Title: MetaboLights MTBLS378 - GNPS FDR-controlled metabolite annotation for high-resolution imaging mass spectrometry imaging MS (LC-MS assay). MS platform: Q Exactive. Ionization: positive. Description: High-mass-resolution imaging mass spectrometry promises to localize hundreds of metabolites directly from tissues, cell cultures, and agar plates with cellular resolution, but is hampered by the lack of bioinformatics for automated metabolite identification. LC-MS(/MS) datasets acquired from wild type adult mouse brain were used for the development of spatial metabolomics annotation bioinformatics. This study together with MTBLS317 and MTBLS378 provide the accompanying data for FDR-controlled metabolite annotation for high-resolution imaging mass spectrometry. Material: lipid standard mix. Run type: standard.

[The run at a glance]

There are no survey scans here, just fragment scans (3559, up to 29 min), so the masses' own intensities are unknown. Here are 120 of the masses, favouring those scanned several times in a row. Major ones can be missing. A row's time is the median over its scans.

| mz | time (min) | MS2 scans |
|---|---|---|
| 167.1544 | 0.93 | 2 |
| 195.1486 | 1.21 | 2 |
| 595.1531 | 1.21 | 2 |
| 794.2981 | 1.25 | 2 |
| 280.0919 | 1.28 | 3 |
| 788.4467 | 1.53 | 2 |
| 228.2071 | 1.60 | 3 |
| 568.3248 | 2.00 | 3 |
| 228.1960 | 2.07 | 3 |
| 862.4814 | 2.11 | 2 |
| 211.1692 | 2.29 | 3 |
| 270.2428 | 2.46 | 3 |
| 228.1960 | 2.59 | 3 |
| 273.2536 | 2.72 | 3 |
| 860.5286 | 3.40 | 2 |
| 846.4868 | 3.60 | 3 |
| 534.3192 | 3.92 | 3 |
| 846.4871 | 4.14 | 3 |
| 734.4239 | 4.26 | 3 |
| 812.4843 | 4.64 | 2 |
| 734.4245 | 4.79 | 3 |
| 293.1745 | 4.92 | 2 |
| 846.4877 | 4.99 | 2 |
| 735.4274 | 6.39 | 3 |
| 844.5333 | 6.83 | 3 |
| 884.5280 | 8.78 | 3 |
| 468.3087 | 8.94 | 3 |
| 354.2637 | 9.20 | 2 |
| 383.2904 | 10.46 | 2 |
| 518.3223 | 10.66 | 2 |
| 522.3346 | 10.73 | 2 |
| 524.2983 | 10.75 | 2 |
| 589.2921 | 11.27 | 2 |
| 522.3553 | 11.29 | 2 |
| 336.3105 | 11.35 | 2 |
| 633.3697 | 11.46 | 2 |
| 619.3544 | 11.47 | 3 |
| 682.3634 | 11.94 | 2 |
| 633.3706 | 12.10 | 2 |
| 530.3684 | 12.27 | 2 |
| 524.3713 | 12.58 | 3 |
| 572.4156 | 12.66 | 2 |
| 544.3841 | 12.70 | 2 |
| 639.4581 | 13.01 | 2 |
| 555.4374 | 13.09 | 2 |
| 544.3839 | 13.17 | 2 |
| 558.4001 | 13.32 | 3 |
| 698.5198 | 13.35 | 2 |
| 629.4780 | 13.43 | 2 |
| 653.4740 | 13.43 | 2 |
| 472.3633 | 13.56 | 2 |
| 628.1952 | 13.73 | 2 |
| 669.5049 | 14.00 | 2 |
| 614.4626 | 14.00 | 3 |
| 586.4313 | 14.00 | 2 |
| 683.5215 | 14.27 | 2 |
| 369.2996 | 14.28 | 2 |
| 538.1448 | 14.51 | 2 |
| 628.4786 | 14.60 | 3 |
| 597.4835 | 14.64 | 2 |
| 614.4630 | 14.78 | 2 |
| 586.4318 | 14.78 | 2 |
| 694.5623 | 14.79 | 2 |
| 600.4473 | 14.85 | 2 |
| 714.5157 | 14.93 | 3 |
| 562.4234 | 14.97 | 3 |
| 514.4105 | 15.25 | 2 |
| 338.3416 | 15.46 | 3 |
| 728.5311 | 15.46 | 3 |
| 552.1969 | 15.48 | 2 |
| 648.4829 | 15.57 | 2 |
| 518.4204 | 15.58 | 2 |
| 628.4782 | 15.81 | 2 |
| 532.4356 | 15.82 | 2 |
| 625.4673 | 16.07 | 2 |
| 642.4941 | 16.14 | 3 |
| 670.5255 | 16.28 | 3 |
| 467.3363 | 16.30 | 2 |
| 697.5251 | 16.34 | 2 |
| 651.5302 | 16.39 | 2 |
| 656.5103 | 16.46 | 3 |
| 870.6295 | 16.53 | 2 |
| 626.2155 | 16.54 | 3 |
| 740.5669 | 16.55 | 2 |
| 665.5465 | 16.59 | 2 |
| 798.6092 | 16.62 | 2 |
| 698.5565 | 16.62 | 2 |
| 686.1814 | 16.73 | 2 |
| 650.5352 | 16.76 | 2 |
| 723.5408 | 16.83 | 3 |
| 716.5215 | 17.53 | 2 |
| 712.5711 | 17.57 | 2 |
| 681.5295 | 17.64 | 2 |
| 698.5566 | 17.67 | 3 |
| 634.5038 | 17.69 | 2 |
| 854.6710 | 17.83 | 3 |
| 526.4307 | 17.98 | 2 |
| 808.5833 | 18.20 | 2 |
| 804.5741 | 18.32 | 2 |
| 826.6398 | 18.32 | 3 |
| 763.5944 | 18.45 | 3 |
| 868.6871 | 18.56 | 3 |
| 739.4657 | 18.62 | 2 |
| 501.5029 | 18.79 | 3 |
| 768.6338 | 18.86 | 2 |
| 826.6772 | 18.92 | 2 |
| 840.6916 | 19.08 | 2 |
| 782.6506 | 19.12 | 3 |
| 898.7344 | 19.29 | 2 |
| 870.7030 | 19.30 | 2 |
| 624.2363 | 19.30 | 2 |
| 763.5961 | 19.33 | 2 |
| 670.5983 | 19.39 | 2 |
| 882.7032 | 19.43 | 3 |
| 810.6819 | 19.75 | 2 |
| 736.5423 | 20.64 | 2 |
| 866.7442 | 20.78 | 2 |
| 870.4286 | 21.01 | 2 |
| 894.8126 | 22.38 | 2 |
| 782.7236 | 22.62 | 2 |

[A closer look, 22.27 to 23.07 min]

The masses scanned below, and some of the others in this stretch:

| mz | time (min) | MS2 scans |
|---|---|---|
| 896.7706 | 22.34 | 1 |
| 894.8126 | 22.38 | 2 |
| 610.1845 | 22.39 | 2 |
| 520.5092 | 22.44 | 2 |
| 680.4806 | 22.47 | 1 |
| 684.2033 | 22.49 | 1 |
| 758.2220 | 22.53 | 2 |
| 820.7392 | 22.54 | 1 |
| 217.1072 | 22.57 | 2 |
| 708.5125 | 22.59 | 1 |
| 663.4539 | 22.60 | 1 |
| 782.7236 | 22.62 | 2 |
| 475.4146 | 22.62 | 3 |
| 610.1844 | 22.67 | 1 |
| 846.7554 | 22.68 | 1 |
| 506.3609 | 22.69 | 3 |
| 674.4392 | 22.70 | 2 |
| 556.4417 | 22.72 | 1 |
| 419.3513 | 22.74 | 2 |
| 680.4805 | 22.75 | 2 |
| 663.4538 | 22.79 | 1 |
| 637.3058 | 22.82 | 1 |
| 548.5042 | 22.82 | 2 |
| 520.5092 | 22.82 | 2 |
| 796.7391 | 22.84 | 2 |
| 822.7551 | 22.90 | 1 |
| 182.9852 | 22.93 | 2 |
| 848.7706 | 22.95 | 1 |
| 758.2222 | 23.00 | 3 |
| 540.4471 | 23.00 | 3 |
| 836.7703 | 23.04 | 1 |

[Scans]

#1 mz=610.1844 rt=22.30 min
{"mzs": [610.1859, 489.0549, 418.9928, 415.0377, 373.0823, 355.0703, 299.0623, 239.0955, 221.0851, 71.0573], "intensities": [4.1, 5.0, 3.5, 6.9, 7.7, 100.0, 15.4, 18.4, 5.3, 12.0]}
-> Reads as siloxane background ion. Confidence 0.95.

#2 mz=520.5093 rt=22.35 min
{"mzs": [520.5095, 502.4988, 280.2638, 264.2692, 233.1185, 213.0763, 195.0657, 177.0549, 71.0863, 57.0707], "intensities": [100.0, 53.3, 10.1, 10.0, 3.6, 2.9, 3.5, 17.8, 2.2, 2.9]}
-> C34H66NO2+; most likely C34H67NO3 as [M+H-H2O]+. No structure assigned. Confidence 0.71.
Peaks:
57.0707: C4H9+
71.0863: C5H11+
264.2692: C18H34N+
280.2638: C18H34NO+
502.4988: C34H64NO+ (loss of H2O)
520.5095: precursor

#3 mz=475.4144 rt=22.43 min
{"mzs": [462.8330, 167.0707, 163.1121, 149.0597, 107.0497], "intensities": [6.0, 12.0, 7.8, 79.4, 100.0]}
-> [M+H]+ of C31H54O3; probably octadecyl 3-(3-tert-butyl-4-hydroxyphenyl)propanoate, CCCCCCCCCCCCCCCCCCOC(=O)CCc1ccc(O)c(C(C)(C)C)c1 or a near isomer. Confidence 0.71. Class: Fatty Acyls.
Peaks:
107.0497: C7H7O+
149.0597: C9H9O2+
163.1121: C11H15O+
167.0707: C9H11O3+

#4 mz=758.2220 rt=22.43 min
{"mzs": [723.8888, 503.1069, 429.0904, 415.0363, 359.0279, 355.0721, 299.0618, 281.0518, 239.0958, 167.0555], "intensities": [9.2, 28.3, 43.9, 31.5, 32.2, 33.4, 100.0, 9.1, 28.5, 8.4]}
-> Reads as siloxane background ion. Confidence 0.95.

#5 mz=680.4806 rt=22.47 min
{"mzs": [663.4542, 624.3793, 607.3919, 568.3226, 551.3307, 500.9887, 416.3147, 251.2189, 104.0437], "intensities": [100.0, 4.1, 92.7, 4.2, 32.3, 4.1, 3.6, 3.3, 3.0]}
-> Tentatively Tris(2,4-di-tert-butylphenyl)phosphate, CC(C)(C)c1ccc(OP(=O)(Oc2ccc(C(C)(C)C)cc2C(C)(C)C)Oc2ccc(C(C)(C)C)cc2C(C)(C)C)c(C(C)(C)C)c1 (C42H63O4P, [M+NH4]+). A better scan would help confirm this. Confidence 0.68.
Peaks:
551.3307: C34H48O4P+
607.3919: C38H56O4P+ (loss of C4H11N)
663.4542: C42H64O4P+ (loss of NH3)
Possible structures for C42H63O4P [M+NH4]+ (probability):
Tris(2,4-di-tert-butylphenyl)phosphate, CC(C)(C)c1ccc(OP(=O)(Oc2ccc(C(C)(C)C)cc2C(C)(C)C)Oc2ccc(C(C)(C)C)cc2C(C)(C)C)c(C(C)(C)C)c1: 0.68
other: 0.32

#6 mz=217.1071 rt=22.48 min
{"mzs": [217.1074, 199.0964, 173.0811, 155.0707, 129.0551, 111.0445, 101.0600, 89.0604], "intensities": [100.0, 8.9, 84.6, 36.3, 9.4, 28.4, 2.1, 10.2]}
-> The ion is C10H17O5+. A better scan would help confirm this. Confidence 0.97.
Peaks:
89.0604: C4H9O2+
111.0445: C6H7O2+
129.0551: C6H9O3+ (loss of C4H8O2)
155.0707: C8H11O3+ (loss of C2H6O2)
173.0811: C8H13O4+ (loss of C2H4O)
199.0964: C10H15O4+ (loss of H2O)
217.1074: precursor

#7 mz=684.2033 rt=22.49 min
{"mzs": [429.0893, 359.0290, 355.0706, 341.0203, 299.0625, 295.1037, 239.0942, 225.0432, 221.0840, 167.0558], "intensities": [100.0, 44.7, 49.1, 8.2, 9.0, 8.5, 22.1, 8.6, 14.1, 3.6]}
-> Reads as siloxane background ion. Confidence 0.95.

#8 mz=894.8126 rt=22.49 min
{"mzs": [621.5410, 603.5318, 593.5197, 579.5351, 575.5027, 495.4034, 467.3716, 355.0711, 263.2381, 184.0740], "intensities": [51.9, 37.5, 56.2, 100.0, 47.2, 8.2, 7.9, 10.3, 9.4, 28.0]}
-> The ion is C55H108NO7+. A better scan would help confirm this.

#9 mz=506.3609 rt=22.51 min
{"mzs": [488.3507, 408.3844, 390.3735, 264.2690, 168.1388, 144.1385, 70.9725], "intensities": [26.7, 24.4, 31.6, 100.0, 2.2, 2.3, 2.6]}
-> Probably CerP 26:1;O2, C26H52NO6P, as [M+H]+. Confidence 0.79.
Peaks:
264.2690: C18H34N+
408.3844: C26H50NO2+ (loss of H3PO4)
488.3507: C26H51NO5P+ (loss of H2O)

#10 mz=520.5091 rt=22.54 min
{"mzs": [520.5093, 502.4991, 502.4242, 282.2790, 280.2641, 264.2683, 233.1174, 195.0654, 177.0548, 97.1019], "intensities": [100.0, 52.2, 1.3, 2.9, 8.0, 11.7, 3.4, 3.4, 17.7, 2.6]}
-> C34H66NO2+; most likely C34H67NO3 as [M+H-H2O]+. No structure assigned. Confidence 0.72.
Peaks:
97.1019: C7H13+
264.2683: C18H34N+
280.2641: C18H34NO+
282.2790: C18H36NO+
502.4991: C34H64NO+ (loss of H2O)
520.5093: precursor

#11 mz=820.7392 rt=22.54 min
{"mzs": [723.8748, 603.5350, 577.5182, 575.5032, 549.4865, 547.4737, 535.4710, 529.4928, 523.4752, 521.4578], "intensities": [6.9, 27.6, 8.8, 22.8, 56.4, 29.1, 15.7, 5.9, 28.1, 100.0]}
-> Level 3: TG 48:2 | C51H94O6 | [M+NH4]+.
Peaks:
521.4578: C33H61O4+
523.4752: C33H63O4+
547.4737: C35H63O4+
575.5032: C37H67O4+
577.5182: C37H69O4+
603.5350: C39H71O4+

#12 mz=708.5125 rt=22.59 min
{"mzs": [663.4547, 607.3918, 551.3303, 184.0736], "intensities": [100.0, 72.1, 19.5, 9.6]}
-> Losses from the precursor: C2H7N to 663.4547. Ranked ion formulas (unconfirmed): C44H71NO4P+ 0.14. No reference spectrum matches.

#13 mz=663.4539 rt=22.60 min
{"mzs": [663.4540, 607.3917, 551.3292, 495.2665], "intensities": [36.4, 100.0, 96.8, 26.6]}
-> Likely Tris(2,4-di-tert-butylphenyl)phosphate, CC(C)(C)c1ccc(OP(=O)(Oc2ccc(C(C)(C)C)cc2C(C)(C)C)Oc2ccc(C(C)(C)C)cc2C(C)(C)C)c(C(C)(C)C)c1 (C42H63O4P, [M+H]+). Confidence 0.78.
Peaks:
495.2665: C30H40O4P+
551.3292: C34H48O4P+
607.3917: C38H56O4P+ (loss of C4H8)
663.4540: precursor
Possible structures for C42H63O4P [M+H]+ (probability):
Tris(2,4-di-tert-butylphenyl)phosphate, CC(C)(C)c1ccc(OP(=O)(Oc2ccc(C(C)(C)C)cc2C(C)(C)C)Oc2ccc(C(C)(C)C)cc2C(C)(C)C)c(C(C)(C)C)c1: 0.78
other: 0.22

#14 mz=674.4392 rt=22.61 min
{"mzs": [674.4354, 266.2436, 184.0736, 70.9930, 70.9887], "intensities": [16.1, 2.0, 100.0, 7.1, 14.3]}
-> Ion formula probably C35H65NO9P+. Confidence 0.81.

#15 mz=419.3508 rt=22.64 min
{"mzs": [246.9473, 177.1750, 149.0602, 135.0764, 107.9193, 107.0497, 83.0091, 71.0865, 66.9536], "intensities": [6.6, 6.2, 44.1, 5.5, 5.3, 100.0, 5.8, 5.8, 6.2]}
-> Tentatively octadecyl 3-(4-hydroxyphenyl)propanoate, CCCCCCCCCCCCCCCCCCOC(=O)CCc1ccc(O)cc1 or a related isomer (C27H46O3, [M+H]+). Confidence 0.51.
Peaks:
71.0865: C5H11+
107.0497: C7H7O+
149.0602: C9H9O2+
Possible structures for C27H46O3 [M+H]+ (probability):
octadecyl 3-(4-hydroxyphenyl)propanoate, CCCCCCCCCCCCCCCCCCOC(=O)CCc1ccc(O)cc1: 0.41
other: 0.59

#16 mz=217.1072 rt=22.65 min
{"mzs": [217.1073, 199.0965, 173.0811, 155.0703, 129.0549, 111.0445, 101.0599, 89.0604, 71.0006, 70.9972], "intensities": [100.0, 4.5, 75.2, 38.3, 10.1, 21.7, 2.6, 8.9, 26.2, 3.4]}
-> Tentatively Lactone G (AA-DEG), O=C1CCCCC(=O)OCCOCCO1 (C10H16O5, [M+H]+). A better scan would help confirm this. Confidence 0.58.
Peaks:
89.0604: C4H9O2+
111.0445: C6H7O2+
129.0549: C6H9O3+ (loss of C4H8O2)
155.0703: C8H11O3+ (loss of C2H6O2)
173.0811: C8H13O4+ (loss of C2H4O)
199.0965: C10H15O4+ (loss of H2O)
217.1073: precursor
Possible structures for C10H16O5 [M+H]+ (probability):
Lactone G (AA-DEG), O=C1CCCCC(=O)OCCOCCO1: 0.58
other: 0.42

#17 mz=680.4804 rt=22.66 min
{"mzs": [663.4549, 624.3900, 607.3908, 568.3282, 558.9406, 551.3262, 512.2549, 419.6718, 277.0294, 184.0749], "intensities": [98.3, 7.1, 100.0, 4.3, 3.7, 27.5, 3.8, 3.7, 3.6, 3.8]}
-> Tentatively Tris(2,4-di-tert-butylphenyl)phosphate, CC(C)(C)c1ccc(OP(=O)(Oc2ccc(C(C)(C)C)cc2C(C)(C)C)Oc2ccc(C(C)(C)C)cc2C(C)(C)C)c(C(C)(C)C)c1 (C42H63O4P, [M+NH4]+). A better scan would help confirm this. Confidence 0.69.
Peaks:
607.3908: C38H56O4P+ (loss of C4H11N)
663.4549: C42H64O4P+ (loss of NH3)
Possible structures for C42H63O4P [M+NH4]+ (probability):
Tris(2,4-di-tert-butylphenyl)phosphate, CC(C)(C)c1ccc(OP(=O)(Oc2ccc(C(C)(C)C)cc2C(C)(C)C)Oc2ccc(C(C)(C)C)cc2C(C)(C)C)c(C(C)(C)C)c1: 0.69
other: 0.31

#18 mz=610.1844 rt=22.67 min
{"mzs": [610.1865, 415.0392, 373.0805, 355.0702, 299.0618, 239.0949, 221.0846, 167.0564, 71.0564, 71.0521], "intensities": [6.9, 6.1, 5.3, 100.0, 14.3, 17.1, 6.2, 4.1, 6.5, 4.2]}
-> Reads as siloxane background ion. Confidence 0.95.

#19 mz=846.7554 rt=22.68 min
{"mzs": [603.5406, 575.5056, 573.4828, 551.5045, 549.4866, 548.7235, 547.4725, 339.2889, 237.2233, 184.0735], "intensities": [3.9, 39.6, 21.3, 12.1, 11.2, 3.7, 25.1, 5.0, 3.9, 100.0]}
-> Level 3: TG 50:3 | C53H96O6 | [M+NH4]+. Only the total of carbons and double bonds is known.
Peaks:
339.2889: C21H39O3+
547.4725: C35H63O4+
551.5045: C35H67O4+
575.5056: C37H67O4+

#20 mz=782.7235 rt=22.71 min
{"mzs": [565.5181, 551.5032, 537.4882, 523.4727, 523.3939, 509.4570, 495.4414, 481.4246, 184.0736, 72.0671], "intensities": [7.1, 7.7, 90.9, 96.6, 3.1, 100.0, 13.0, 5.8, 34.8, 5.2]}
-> [M+NH4]+ of TG 45:0, C48H92O6 (rule-based lipid annotation).
Peaks:
481.4246: C30H57O4+
495.4414: C31H59O4+
509.4570: C32H61O4+
523.4727: C33H63O4+
537.4882: C34H65O4+
551.5032: C35H67O4+
565.5181: C36H69O4+

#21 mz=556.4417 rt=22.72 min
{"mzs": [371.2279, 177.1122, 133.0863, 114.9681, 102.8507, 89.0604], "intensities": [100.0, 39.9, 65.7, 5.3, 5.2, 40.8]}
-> [M+NH4]+ of C28H58O9; probably Octaethylene glycol monododecyl ether, CCCCCCCCCCCCOCCOCCOCCOCCOCCOCCOCCOCCO or a near isomer. Confidence 0.75. Class: Organooxygen compounds.
Peaks:
89.0604: C4H9O2+
133.0863: C6H13O3+
177.1122: C8H17O4+
371.2279: C16H35O9+

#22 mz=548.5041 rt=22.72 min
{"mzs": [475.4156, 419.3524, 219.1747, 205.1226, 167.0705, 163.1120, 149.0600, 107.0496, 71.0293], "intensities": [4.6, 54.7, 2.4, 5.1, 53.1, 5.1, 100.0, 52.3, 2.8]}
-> [M+NH4]+ of C35H62O3; probably Irganox 1076, CCCCCCCCCCCCCCCCCCOC(=O)CCc1cc(C(C)(C)C)c(O)c(C(C)(C)C)c1 or a near isomer. Confidence 0.73.
Peaks:
107.0496: C7H7O+
149.0600: C9H9O2+
163.1120: C11H15O+
167.0705: C9H11O3+
205.1226: C13H17O2+
419.3524: C27H47O3+
475.4156: C31H55O3+ (loss of C4H11N)

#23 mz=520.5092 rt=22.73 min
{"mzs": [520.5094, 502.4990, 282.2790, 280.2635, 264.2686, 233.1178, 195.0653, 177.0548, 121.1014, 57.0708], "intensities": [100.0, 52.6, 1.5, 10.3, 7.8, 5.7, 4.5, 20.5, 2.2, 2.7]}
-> C34H66NO2+; most likely C34H67NO3 as [M+H-H2O]+. No structure assigned. Confidence 0.71.
Peaks:
57.0708: C4H9+
121.1014: C9H13+
264.2686: C18H34N+
280.2635: C18H34NO+
502.4990: C34H64NO+ (loss of H2O)
520.5094: precursor

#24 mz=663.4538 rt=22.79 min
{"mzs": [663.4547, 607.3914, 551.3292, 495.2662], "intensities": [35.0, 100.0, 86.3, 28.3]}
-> Likely Tris(2,4-di-tert-butylphenyl)phosphate, CC(C)(C)c1ccc(OP(=O)(Oc2ccc(C(C)(C)C)cc2C(C)(C)C)Oc2ccc(C(C)(C)C)cc2C(C)(C)C)c(C(C)(C)C)c1 (C42H63O4P, [M+H]+). Confidence 0.78.
Peaks:
495.2662: C30H40O4P+
551.3292: C34H48O4P+
607.3914: C38H56O4P+ (loss of C4H8)
663.4547: precursor
Possible structures for C42H63O4P [M+H]+ (probability):
Tris(2,4-di-tert-butylphenyl)phosphate, CC(C)(C)c1ccc(OP(=O)(Oc2ccc(C(C)(C)C)cc2C(C)(C)C)Oc2ccc(C(C)(C)C)cc2C(C)(C)C)c(C(C)(C)C)c1: 0.78
other: 0.22

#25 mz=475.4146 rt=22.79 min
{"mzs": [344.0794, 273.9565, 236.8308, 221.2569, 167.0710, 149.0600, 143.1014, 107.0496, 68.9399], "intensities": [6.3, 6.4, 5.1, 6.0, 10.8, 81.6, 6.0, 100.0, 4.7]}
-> Tentatively octadecyl 3-(3-tert-butyl-4-hydroxyphenyl)propanoate, CCCCCCCCCCCCCCCCCCOC(=O)CCc1ccc(O)c(C(C)(C)C)c1 or a related isomer (C31H54O3, [M+H]+). Confidence 0.69. Class: Fatty Acyls.
Peaks:
107.0496: C7H7O+
149.0600: C9H9O2+
167.0710: C9H11O3+

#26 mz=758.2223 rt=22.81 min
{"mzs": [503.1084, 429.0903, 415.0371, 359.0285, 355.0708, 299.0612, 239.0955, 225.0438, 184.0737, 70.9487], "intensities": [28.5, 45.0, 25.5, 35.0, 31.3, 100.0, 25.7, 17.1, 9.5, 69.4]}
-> Reads as siloxane background ion. Confidence 0.95.

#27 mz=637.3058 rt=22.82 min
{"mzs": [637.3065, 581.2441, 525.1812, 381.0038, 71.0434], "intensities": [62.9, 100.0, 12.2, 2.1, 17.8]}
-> Losses from the precursor: C4H8 to 581.2441. Ranked ion formulas (unconfirmed): C29H49O15+ 0.30. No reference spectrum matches.

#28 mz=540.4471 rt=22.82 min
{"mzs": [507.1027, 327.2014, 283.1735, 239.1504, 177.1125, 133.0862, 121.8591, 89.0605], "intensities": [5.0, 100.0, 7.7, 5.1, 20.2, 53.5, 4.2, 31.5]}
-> Tentatively CCCCCCCCCCCCCCOCCOCCOCCOCCOCCOCCOCCO or a related isomer (C28H58O8, [M+NH4]+). Confidence 0.59. Class: Organooxygen compounds.
Peaks:
239.1504: C10H23O6+
327.2014: C14H31O8+

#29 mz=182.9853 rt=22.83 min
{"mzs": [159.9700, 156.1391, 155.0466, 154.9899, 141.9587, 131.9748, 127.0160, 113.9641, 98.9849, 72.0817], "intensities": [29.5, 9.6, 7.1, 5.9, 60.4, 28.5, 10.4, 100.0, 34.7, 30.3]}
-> Reads as iron adduct ion (FeC5H7N2O2+). Confidence 0.82.

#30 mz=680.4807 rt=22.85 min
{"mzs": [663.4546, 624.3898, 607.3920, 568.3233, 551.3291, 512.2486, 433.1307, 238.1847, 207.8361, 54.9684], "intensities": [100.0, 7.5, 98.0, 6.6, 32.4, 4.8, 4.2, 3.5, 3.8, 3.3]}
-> Tentatively Tris(2,4-di-tert-butylphenyl)phosphate, CC(C)(C)c1ccc(OP(=O)(Oc2ccc(C(C)(C)C)cc2C(C)(C)C)Oc2ccc(C(C)(C)C)cc2C(C)(C)C)c(C(C)(C)C)c1 (C42H63O4P, [M+NH4]+). A better scan would help confirm this. Confidence 0.67.
Peaks:
551.3291: C34H48O4P+
607.3920: C38H56O4P+ (loss of C4H11N)
663.4546: C42H64O4P+ (loss of NH3)
Possible structures for C42H63O4P [M+NH4]+ (probability):
Tris(2,4-di-tert-butylphenyl)phosphate, CC(C)(C)c1ccc(OP(=O)(Oc2ccc(C(C)(C)C)cc2C(C)(C)C)Oc2ccc(C(C)(C)C)cc2C(C)(C)C)c(C(C)(C)C)c1: 0.67
other: 0.33

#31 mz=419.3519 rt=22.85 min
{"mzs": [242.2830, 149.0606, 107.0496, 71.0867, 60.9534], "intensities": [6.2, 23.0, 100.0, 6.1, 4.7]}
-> C27H47O3+; most likely C27H46O3 as [M+H]+. No structure assigned. Confidence 0.74.
Peaks:
71.0867: C5H11+
107.0496: C7H7O+
149.0606: C9H9O2+
Possible structures for C27H46O3 [M+H]+ (probability):
octadecyl 3-(4-hydroxyphenyl)propanoate, CCCCCCCCCCCCCCCCCCOC(=O)CCc1ccc(O)cc1: 0.35
3-(4-hydroxyphenyl)propyl octadecanoate, CCCCCCCCCCCCCCCCCC(=O)OCCCc1ccc(O)cc1: 0.14
21-(4-hydroxyphenyl)henicosanoic acid, O=C(O)CCCCCCCCCCCCCCCCCCCCc1ccc(O)cc1: 0.09
nonadecyl 2-(4-hydroxyphenyl)acetate, CCCCCCCCCCCCCCCCCCCOC(=O)Cc1ccc(O)cc1: 0.07
3-(4-octadecoxyphenyl)propanoic acid, CCCCCCCCCCCCCCCCCCOc1ccc(CCC(=O)O)cc1: 0.06
other: 0.29

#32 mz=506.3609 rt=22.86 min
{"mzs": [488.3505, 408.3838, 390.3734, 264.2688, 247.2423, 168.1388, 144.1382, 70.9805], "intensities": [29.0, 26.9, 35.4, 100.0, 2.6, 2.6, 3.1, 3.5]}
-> Probably CerP 26:1;O2, C26H52NO6P, as [M+H]+. Confidence 0.79.
Peaks:
264.2688: C18H34N+
408.3838: C26H50NO2+ (loss of H3PO4)
488.3505: C26H51NO5P+ (loss of H2O)

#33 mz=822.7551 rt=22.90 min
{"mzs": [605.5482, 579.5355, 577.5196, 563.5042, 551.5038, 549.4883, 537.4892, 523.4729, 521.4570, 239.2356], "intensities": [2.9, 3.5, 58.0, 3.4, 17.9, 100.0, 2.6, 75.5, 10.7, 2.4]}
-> triacylglycerol; TG 48:1; C51H96O6; [M+NH4]+.
Peaks:
521.4570: C33H61O4+
523.4729: C33H63O4+
549.4883: C35H65O4+
551.5038: C35H67O4+
577.5196: C37H69O4+

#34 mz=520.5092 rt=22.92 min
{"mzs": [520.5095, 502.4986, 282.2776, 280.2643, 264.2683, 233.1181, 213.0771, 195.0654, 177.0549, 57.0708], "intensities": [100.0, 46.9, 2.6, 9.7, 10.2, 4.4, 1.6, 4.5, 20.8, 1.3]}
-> C34H66NO2+; most likely C34H67NO3 as [M+H-H2O]+. No structure assigned. Confidence 0.72.
Peaks:
264.2683: C18H34N+
280.2643: C18H34NO+
502.4986: C34H64NO+ (loss of H2O)
520.5095: precursor

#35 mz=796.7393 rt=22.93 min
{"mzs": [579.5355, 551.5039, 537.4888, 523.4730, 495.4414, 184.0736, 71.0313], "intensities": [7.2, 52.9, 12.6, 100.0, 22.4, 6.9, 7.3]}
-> triacylglycerol; TG 46:0; C49H94O6; [M+NH4]+.
Peaks:
495.4414: C31H59O4+
523.4730: C33H63O4+
537.4888: C34H65O4+
551.5039: C35H67O4+
579.5355: C37H71O4+

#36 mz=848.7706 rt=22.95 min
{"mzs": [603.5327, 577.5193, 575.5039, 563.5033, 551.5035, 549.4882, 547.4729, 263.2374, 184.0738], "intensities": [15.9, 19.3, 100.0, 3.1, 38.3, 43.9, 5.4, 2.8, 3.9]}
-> Level 3: TG 50:2 | C53H98O6 | [M+NH4]+.
Peaks:
547.4729: C35H63O4+
549.4882: C35H65O4+
551.5035: C35H67O4+
575.5039: C37H67O4+
577.5193: C37H69O4+

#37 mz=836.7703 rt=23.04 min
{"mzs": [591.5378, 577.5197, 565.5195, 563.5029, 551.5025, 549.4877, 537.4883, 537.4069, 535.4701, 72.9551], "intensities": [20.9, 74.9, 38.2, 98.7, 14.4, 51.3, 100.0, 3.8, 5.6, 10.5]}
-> triacylglycerol; TG 49:1; C52H98O6; [M+NH4]+.
Peaks:
537.4883: C34H65O4+
549.4877: C35H65O4+
551.5025: C35H67O4+
563.5029: C36H67O4+
565.5195: C36H69O4+
577.5197: C37H69O4+
591.5378: C38H71O4+

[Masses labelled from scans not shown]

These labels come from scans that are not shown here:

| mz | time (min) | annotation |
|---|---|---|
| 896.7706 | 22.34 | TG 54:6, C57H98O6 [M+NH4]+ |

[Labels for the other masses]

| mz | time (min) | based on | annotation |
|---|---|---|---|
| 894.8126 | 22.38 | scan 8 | probably C55H108NO7+ |
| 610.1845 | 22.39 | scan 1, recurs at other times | probably a siloxane background ion (perhaps background, or a peak's tail) |
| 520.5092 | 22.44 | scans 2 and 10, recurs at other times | probably C34H67NO3 [M+H-H2O]+ (perhaps background, or a peak's tail) |
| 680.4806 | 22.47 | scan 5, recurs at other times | tentatively Tris(2,4-di-tert-butylphenyl)phosphate, C42H63O4P [M+NH4]+, usually a lab contaminant (perhaps background, or a peak's tail) |
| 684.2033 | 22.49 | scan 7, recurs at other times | probably a siloxane background ion (perhaps background, or a peak's tail) |
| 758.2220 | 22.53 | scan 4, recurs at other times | probably a siloxane background ion (perhaps background, or a peak's tail) |
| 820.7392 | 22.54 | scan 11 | TG 48:2, C51H94O6 [M+NH4]+ |
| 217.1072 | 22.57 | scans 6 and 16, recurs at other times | tentatively Lactone G (AA-DEG), C10H16O5 [M+H]+, usually a lab contaminant (perhaps background, or a peak's tail) |
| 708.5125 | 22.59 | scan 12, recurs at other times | not assigned (perhaps background, or a peak's tail) |
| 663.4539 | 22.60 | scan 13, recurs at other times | likely Tris(2,4-di-tert-butylphenyl)phosphate, C42H63O4P [M+H]+, usually a lab contaminant (perhaps background, or a peak's tail) |
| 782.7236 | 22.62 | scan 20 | TG 45:0, C48H92O6 [M+NH4]+ |
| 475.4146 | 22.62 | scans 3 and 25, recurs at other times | likely octadecyl 3-(3-tert-butyl-4-hydroxyphenyl)propanoate or an isomer, C31H54O3 [M+H]+, usually a lab contaminant (perhaps background, or a peak's tail) |
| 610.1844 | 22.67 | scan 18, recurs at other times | probably a siloxane background ion (perhaps background, or a peak's tail) |
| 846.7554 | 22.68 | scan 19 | TG 50:3, C53H96O6 [M+NH4]+ |
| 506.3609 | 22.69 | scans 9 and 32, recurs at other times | likely CerP 26:1;O2, C26H52NO6P [M+H]+, often an added standard (perhaps background, or a peak's tail) |
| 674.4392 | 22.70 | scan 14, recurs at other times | tentatively C35H65NO9P+ (perhaps background, or a peak's tail) |
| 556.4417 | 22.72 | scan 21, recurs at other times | likely Octaethylene glycol monododecyl ether or an isomer, C28H58O9 [M+NH4]+, usually a lab contaminant (perhaps background, or a peak's tail) |
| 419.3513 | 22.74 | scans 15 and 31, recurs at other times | tentatively octadecyl 3-(4-hydroxyphenyl)propanoate or an isomer, C27H46O3 [M+H]+, usually a lab contaminant (perhaps background, or a peak's tail) |
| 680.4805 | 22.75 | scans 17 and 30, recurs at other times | tentatively Tris(2,4-di-tert-butylphenyl)phosphate, C42H63O4P [M+NH4]+, usually a lab contaminant (perhaps background, or a peak's tail) |
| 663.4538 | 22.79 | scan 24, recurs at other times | likely Tris(2,4-di-tert-butylphenyl)phosphate, C42H63O4P [M+H]+, usually a lab contaminant (perhaps background, or a peak's tail) |
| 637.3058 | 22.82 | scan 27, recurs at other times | not assigned (perhaps background, or a peak's tail) |
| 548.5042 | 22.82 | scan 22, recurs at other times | likely Irganox 1076 or an isomer, C35H62O3 [M+NH4]+, usually a lab contaminant (perhaps background, or a peak's tail) |
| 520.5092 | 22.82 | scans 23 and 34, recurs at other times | probably C34H67NO3 [M+H-H2O]+ (perhaps background, or a peak's tail) |
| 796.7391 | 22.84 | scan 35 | TG 46:0, C49H94O6 [M+NH4]+ |
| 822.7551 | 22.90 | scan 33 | TG 48:1, C51H96O6 [M+NH4]+ |
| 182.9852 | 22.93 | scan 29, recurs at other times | probably an iron adduct ion (perhaps background, or a peak's tail) |
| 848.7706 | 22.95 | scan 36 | TG 50:2, C53H98O6 [M+NH4]+ |
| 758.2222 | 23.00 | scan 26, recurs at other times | probably a siloxane background ion (perhaps background, or a peak's tail) |
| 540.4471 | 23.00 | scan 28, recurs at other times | tentatively CCCCCCCCCCCCCCOCCOCCOCCOCCOCCOCCOCCO or an isomer, C28H58O8 [M+NH4]+, usually a lab contaminant (perhaps background, or a peak's tail) |
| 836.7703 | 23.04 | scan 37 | TG 49:1, C52H98O6 [M+NH4]+ |